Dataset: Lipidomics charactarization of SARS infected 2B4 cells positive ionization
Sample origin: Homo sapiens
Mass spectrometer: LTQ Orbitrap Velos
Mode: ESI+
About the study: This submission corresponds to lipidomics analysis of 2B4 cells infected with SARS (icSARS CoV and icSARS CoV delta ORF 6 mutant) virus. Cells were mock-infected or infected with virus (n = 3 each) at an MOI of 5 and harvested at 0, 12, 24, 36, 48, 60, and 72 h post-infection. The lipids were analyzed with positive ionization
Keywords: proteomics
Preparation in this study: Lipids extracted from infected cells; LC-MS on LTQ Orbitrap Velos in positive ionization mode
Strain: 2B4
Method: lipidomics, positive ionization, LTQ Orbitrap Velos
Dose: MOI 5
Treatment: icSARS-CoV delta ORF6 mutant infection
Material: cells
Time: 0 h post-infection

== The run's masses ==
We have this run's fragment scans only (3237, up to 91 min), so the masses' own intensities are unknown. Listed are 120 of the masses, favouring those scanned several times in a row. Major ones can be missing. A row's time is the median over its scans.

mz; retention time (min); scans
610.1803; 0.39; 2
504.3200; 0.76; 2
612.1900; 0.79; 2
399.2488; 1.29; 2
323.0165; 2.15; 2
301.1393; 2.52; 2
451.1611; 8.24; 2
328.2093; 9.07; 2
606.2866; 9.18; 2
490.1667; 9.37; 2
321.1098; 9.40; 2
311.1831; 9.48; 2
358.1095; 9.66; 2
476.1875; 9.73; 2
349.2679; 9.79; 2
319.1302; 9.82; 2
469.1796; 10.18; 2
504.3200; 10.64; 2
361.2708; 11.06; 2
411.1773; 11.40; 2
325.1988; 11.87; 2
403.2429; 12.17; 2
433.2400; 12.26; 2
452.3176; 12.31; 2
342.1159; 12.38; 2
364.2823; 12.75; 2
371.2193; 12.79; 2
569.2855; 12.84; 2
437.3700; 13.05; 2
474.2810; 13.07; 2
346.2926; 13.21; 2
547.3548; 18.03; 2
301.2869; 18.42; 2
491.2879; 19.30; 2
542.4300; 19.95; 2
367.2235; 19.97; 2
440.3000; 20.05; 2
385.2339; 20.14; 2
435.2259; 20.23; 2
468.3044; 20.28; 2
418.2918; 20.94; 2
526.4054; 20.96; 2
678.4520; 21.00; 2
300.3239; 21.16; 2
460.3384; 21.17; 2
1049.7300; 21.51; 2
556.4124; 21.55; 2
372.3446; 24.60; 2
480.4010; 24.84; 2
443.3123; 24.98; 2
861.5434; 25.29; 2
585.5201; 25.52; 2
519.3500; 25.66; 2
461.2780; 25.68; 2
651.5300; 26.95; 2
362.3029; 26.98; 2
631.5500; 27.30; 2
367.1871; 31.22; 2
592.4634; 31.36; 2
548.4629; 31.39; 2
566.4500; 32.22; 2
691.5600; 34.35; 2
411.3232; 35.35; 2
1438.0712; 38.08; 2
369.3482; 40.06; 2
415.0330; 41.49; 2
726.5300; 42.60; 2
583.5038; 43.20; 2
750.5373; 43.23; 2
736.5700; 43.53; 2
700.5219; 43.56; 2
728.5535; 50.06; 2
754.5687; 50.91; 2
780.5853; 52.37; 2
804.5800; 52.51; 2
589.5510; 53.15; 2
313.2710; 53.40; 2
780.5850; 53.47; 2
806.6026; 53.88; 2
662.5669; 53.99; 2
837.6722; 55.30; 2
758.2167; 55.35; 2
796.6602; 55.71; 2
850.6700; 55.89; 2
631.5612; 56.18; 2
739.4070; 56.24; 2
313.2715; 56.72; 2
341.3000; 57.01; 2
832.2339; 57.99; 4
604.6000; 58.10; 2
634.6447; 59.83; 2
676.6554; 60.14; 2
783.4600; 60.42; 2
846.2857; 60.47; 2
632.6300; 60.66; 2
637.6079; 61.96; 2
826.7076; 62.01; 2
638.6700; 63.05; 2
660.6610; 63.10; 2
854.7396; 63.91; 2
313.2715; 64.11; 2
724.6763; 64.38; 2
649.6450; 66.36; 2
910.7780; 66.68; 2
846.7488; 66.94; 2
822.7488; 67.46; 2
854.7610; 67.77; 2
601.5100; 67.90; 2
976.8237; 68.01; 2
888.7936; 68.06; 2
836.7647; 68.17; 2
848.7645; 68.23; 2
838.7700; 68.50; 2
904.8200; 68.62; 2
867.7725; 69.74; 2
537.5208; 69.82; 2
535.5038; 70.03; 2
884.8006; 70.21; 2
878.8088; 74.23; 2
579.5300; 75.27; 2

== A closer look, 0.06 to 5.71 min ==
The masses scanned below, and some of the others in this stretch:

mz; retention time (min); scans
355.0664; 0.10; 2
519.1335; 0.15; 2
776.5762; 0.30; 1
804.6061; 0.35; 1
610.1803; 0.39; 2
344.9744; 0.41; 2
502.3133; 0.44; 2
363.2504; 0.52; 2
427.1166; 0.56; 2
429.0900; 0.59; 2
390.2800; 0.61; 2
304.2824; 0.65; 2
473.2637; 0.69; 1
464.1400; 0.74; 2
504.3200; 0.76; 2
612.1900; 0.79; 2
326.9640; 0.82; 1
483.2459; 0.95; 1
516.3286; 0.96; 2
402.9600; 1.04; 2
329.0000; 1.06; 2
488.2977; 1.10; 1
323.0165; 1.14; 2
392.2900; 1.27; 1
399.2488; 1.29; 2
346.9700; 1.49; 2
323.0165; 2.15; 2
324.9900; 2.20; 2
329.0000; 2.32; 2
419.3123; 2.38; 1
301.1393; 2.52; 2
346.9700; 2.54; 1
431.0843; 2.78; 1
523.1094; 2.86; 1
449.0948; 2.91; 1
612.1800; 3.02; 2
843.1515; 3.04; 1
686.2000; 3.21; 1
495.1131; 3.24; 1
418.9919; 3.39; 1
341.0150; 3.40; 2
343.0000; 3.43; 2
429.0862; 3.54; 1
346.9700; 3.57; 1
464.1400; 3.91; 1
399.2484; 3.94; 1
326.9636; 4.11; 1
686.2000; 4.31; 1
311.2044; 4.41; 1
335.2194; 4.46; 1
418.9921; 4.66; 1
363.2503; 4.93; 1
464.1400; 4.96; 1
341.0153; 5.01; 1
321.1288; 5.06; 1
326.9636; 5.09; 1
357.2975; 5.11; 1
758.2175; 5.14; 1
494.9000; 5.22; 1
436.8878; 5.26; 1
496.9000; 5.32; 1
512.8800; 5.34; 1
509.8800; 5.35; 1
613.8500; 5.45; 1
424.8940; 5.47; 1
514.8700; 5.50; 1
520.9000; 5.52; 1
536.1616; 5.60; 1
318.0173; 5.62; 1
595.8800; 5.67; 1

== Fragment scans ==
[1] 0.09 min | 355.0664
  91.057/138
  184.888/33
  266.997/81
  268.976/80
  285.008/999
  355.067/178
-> Likely siloxane background ion. Estimated probability 0.95.

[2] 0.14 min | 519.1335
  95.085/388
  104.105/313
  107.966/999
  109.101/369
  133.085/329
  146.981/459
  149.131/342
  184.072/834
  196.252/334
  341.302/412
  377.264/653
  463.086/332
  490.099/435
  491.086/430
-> Small ions: 149.131 C11H17+, 109.101 C8H13+, 95.085 C7H11+. No confident formula. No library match.

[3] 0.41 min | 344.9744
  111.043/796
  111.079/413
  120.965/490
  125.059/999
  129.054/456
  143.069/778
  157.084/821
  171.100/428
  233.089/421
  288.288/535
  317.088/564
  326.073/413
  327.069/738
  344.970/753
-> Small ions: 129.054 C6H9O3+, 125.059 C7H9O2+, 111.043 C6H7O2+. No confident formula. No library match.

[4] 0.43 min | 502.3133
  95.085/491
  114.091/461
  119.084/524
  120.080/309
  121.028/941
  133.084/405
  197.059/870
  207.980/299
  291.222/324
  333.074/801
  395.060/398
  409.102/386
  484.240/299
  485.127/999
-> Ion formula probably C29H44NO6+. A better scan would help confirm this.

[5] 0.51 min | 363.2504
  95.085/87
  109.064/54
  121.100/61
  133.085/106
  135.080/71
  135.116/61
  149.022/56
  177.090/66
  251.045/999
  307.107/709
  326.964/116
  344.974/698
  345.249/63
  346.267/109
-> Ion formula probably C22H35O4+. A better scan would help confirm this.

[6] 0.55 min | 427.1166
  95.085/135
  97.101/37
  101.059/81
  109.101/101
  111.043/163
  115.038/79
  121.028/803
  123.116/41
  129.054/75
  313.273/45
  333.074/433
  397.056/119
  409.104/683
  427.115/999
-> Ion formula probably C26H19O6+. Estimated probability 0.56.
Fragment ions: 427.115 C26H19O6+ (precursor) | 409.104 C26H17O5+ loss of H2O | 333.074 C20H13O5+ loss of C6H6O | 129.054 C6H9O3+ | 121.028 C7H5O2+ | 115.038 C5H7O3+ | 111.043 C6H7O2+

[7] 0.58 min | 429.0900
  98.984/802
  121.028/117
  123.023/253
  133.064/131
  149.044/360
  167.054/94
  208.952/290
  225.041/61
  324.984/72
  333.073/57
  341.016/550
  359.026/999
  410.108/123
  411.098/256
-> Likely siloxane background ion. Estimated probability 0.95.

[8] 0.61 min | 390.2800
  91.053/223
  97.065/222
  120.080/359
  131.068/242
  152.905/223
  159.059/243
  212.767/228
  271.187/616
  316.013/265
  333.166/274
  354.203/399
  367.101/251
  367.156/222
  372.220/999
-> Small ions: 120.080 C8H10N+, 97.065 C6H9O+, 91.053 C7H7+. No confident formula. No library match.

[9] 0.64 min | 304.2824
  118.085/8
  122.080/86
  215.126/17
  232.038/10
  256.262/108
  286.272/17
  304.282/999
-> Tentatively N,N-bis(2-hydroxyethyl)tridecan-1-amine oxide, CCCCCCCCCCCCC[N+]([O-])(CCO)CCO or a related isomer (C17H37NO3, [M+H]+). Estimated probability 0.52.
Fragment ions: 304.282 C17H38NO3+ (precursor) | 286.272 C17H36NO2+ loss of H2O | 256.262 C16H34NO+ loss of CH4O2 | 122.080 C4H12NO3+ loss of C13H26 | 118.085 C5H12NO2+ loss of C12H26O
Structure candidates for C17H37NO3 [M+H]+, most likely first: N,N-bis(2-hydroxyethyl)tridecan-1-amine oxide, CCCCCCCCCCCCC[N+]([O-])(CCO)CCO: 39% | none of these: 61%

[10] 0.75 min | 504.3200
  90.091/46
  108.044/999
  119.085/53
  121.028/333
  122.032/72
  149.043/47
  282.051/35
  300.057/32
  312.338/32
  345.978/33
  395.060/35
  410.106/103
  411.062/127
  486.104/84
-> Small ions: 119.085 C9H11+, 108.044 C6H6NO+. No confident formula. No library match.

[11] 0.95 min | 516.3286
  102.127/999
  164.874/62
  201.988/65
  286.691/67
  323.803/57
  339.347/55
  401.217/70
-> Small ions: 102.127 C6H16N+. Candidate ion formulas, none certain: C30H46NO6+ 0.22. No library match.

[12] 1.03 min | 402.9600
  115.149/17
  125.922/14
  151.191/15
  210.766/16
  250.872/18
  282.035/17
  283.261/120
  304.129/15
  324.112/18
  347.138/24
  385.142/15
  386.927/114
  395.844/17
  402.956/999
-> Likely inorganic or metal-containing ion. A better scan would help confirm this. Estimated probability 0.78.

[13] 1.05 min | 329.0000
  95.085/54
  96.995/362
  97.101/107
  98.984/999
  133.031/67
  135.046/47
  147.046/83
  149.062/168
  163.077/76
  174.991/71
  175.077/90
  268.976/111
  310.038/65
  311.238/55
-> Ion formula probably C10H14KN2O4S2+. Estimated probability 0.50.
Fragment ions: 149.062 C6H13O2S+ loss of C4HKN2O2S | 147.046 C6H11O2S+ loss of C4H3KN2O2S | 135.046 C5H11O2S+ loss of C5H3KN2O2S | 133.031 C5H9O2S+ loss of C5H5KN2O2S | 98.984 C2H4KO2+ | 97.101 C7H13+ | 96.995 CH5O3S+ | 95.085 C7H11+
Structure candidates for C10H14N2O4S2 [M+K]+, most likely first: sultiame, NS(=O)(=O)c1ccc(N2CCCCS2(=O)=O)cc1: 42% | none of these: 58%

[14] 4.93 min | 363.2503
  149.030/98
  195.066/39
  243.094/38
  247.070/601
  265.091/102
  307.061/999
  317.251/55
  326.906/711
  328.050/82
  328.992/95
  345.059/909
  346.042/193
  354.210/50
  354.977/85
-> Ion formula probably C22H35O4+. A better scan would help confirm this. Some main peaks are unassigned, so the spectrum may be mixed.

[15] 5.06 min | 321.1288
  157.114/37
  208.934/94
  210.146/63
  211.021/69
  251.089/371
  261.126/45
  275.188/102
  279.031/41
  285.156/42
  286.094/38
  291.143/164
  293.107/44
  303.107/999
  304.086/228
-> Ion formula probably C15H22NaO6+. A better scan would help confirm this. Some main peaks are unassigned, so the spectrum may be mixed.

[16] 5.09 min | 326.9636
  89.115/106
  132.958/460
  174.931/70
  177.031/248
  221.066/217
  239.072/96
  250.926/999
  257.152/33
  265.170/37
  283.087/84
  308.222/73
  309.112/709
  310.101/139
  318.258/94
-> Likely inorganic or metal-containing ion. A better scan would help confirm this. Estimated probability 0.78.

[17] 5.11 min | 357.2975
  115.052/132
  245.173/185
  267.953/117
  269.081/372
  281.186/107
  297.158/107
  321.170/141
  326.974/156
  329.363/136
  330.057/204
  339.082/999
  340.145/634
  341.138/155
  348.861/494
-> Ion formula probably C21H41O4+. Some main peaks are unassigned, so the spectrum may be mixed.

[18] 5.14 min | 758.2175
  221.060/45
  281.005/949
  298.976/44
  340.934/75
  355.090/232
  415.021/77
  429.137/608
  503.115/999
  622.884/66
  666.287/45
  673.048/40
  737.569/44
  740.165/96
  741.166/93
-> Likely siloxane background ion. A better scan would help confirm this. Estimated probability 0.91.

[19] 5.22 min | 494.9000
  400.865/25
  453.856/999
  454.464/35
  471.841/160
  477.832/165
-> Likely inorganic or metal-containing ion. A better scan would help confirm this. Estimated probability 0.70.

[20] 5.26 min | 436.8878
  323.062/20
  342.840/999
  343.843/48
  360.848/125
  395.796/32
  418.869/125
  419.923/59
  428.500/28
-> Likely inorganic or metal-containing ion. Estimated probability 0.65.

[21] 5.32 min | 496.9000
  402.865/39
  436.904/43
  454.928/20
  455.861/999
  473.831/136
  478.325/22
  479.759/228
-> Likely inorganic or metal-containing ion. Estimated probability 0.80.

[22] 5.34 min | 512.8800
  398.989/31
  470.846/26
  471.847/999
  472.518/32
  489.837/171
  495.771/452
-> Likely inorganic or metal-containing ion. Estimated probability 0.80.

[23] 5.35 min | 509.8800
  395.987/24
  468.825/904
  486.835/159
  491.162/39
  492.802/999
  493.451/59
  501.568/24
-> Likely inorganic or metal-containing ion. Estimated probability 0.80.

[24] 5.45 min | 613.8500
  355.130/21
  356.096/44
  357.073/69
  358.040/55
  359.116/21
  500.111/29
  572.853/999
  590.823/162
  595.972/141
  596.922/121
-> Likely inorganic or metal-containing ion. A better scan would help confirm this. Estimated probability 0.78.

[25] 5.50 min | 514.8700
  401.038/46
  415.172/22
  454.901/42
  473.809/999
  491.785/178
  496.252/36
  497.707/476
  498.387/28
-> Likely inorganic or metal-containing ion. A better scan would help confirm this. Estimated probability 0.78.

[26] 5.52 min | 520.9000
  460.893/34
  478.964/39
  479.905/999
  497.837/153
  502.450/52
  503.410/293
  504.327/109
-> Likely inorganic or metal-containing ion. A better scan would help confirm this. Estimated probability 0.71.

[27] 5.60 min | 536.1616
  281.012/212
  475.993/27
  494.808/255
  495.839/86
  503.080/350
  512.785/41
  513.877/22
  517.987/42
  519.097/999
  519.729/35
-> Likely siloxane background ion. A better scan would help confirm this. Estimated probability 0.93.

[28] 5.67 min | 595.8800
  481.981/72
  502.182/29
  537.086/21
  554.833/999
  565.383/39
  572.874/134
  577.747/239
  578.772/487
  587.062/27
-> Likely inorganic or metal-containing ion. A better scan would help confirm this. Estimated probability 0.78.

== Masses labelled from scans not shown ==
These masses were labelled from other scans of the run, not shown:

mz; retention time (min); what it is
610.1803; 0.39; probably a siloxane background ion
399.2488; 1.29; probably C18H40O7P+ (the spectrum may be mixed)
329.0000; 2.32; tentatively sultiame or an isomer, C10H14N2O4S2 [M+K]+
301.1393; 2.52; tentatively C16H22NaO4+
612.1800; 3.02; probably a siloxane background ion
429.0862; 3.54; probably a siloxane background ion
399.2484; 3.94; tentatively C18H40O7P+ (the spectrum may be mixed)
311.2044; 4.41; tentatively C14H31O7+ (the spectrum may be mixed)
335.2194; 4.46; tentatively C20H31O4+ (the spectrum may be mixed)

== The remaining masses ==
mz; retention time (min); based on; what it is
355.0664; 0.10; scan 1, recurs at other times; probably a siloxane background ion (perhaps background, or a peak's tail)
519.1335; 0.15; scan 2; unknown
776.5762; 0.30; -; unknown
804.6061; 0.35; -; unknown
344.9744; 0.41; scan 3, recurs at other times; unknown (perhaps background, or a peak's tail)
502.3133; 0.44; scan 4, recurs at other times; tentatively C29H44NO6+ (perhaps background, or a peak's tail)
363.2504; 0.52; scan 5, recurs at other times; tentatively C22H35O4+ (perhaps background, or a peak's tail)
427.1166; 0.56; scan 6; tentatively C26H19O6+
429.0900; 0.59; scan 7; probably a siloxane background ion
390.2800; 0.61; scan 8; unknown
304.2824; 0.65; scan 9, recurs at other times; tentatively N,N-bis(2-hydroxyethyl)tridecan-1-amine oxide or an isomer, C17H37NO3 [M+H]+, usually a lab contaminant (perhaps background, or a peak's tail)
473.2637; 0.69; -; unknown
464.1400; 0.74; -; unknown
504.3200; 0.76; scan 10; unknown
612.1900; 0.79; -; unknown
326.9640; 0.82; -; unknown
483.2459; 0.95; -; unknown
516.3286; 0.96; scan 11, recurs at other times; unknown (perhaps background, or a peak's tail)
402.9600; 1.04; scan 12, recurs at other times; probably an inorganic or metal-containing ion (perhaps background, or a peak's tail)
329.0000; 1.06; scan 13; tentatively C10H14KN2O4S2+
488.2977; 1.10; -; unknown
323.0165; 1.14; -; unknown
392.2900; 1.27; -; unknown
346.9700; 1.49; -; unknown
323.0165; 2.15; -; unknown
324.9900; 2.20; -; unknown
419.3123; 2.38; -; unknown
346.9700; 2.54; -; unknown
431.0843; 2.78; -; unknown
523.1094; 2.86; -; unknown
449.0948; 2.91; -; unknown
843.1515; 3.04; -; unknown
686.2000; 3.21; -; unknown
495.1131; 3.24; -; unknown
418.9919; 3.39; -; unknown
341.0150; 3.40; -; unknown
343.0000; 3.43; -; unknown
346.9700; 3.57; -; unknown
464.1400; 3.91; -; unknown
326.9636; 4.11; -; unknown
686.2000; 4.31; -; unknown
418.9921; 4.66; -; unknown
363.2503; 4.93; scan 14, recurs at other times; tentatively C22H35O4+ (the spectrum may be mixed) (perhaps background, or a peak's tail)
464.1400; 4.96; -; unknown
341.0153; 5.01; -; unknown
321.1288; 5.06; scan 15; tentatively C15H22NaO6+ (the spectrum may be mixed)
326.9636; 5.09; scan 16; probably an inorganic or metal-containing ion
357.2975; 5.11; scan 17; tentatively C21H41O4+ (the spectrum may be mixed)
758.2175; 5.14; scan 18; probably a siloxane background ion
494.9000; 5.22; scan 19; probably an inorganic or metal-containing ion
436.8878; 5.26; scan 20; probably an inorganic or metal-containing ion
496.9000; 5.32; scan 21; probably an inorganic or metal-containing ion
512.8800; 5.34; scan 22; probably an inorganic or metal-containing ion
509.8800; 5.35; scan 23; probably an inorganic or metal-containing ion
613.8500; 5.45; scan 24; probably an inorganic or metal-containing ion
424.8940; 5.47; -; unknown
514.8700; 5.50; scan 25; probably an inorganic or metal-containing ion
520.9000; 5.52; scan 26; probably an inorganic or metal-containing ion
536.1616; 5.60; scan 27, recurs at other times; probably a siloxane background ion (perhaps background, or a peak's tail)
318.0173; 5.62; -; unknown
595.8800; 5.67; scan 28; probably an inorganic or metal-containing ion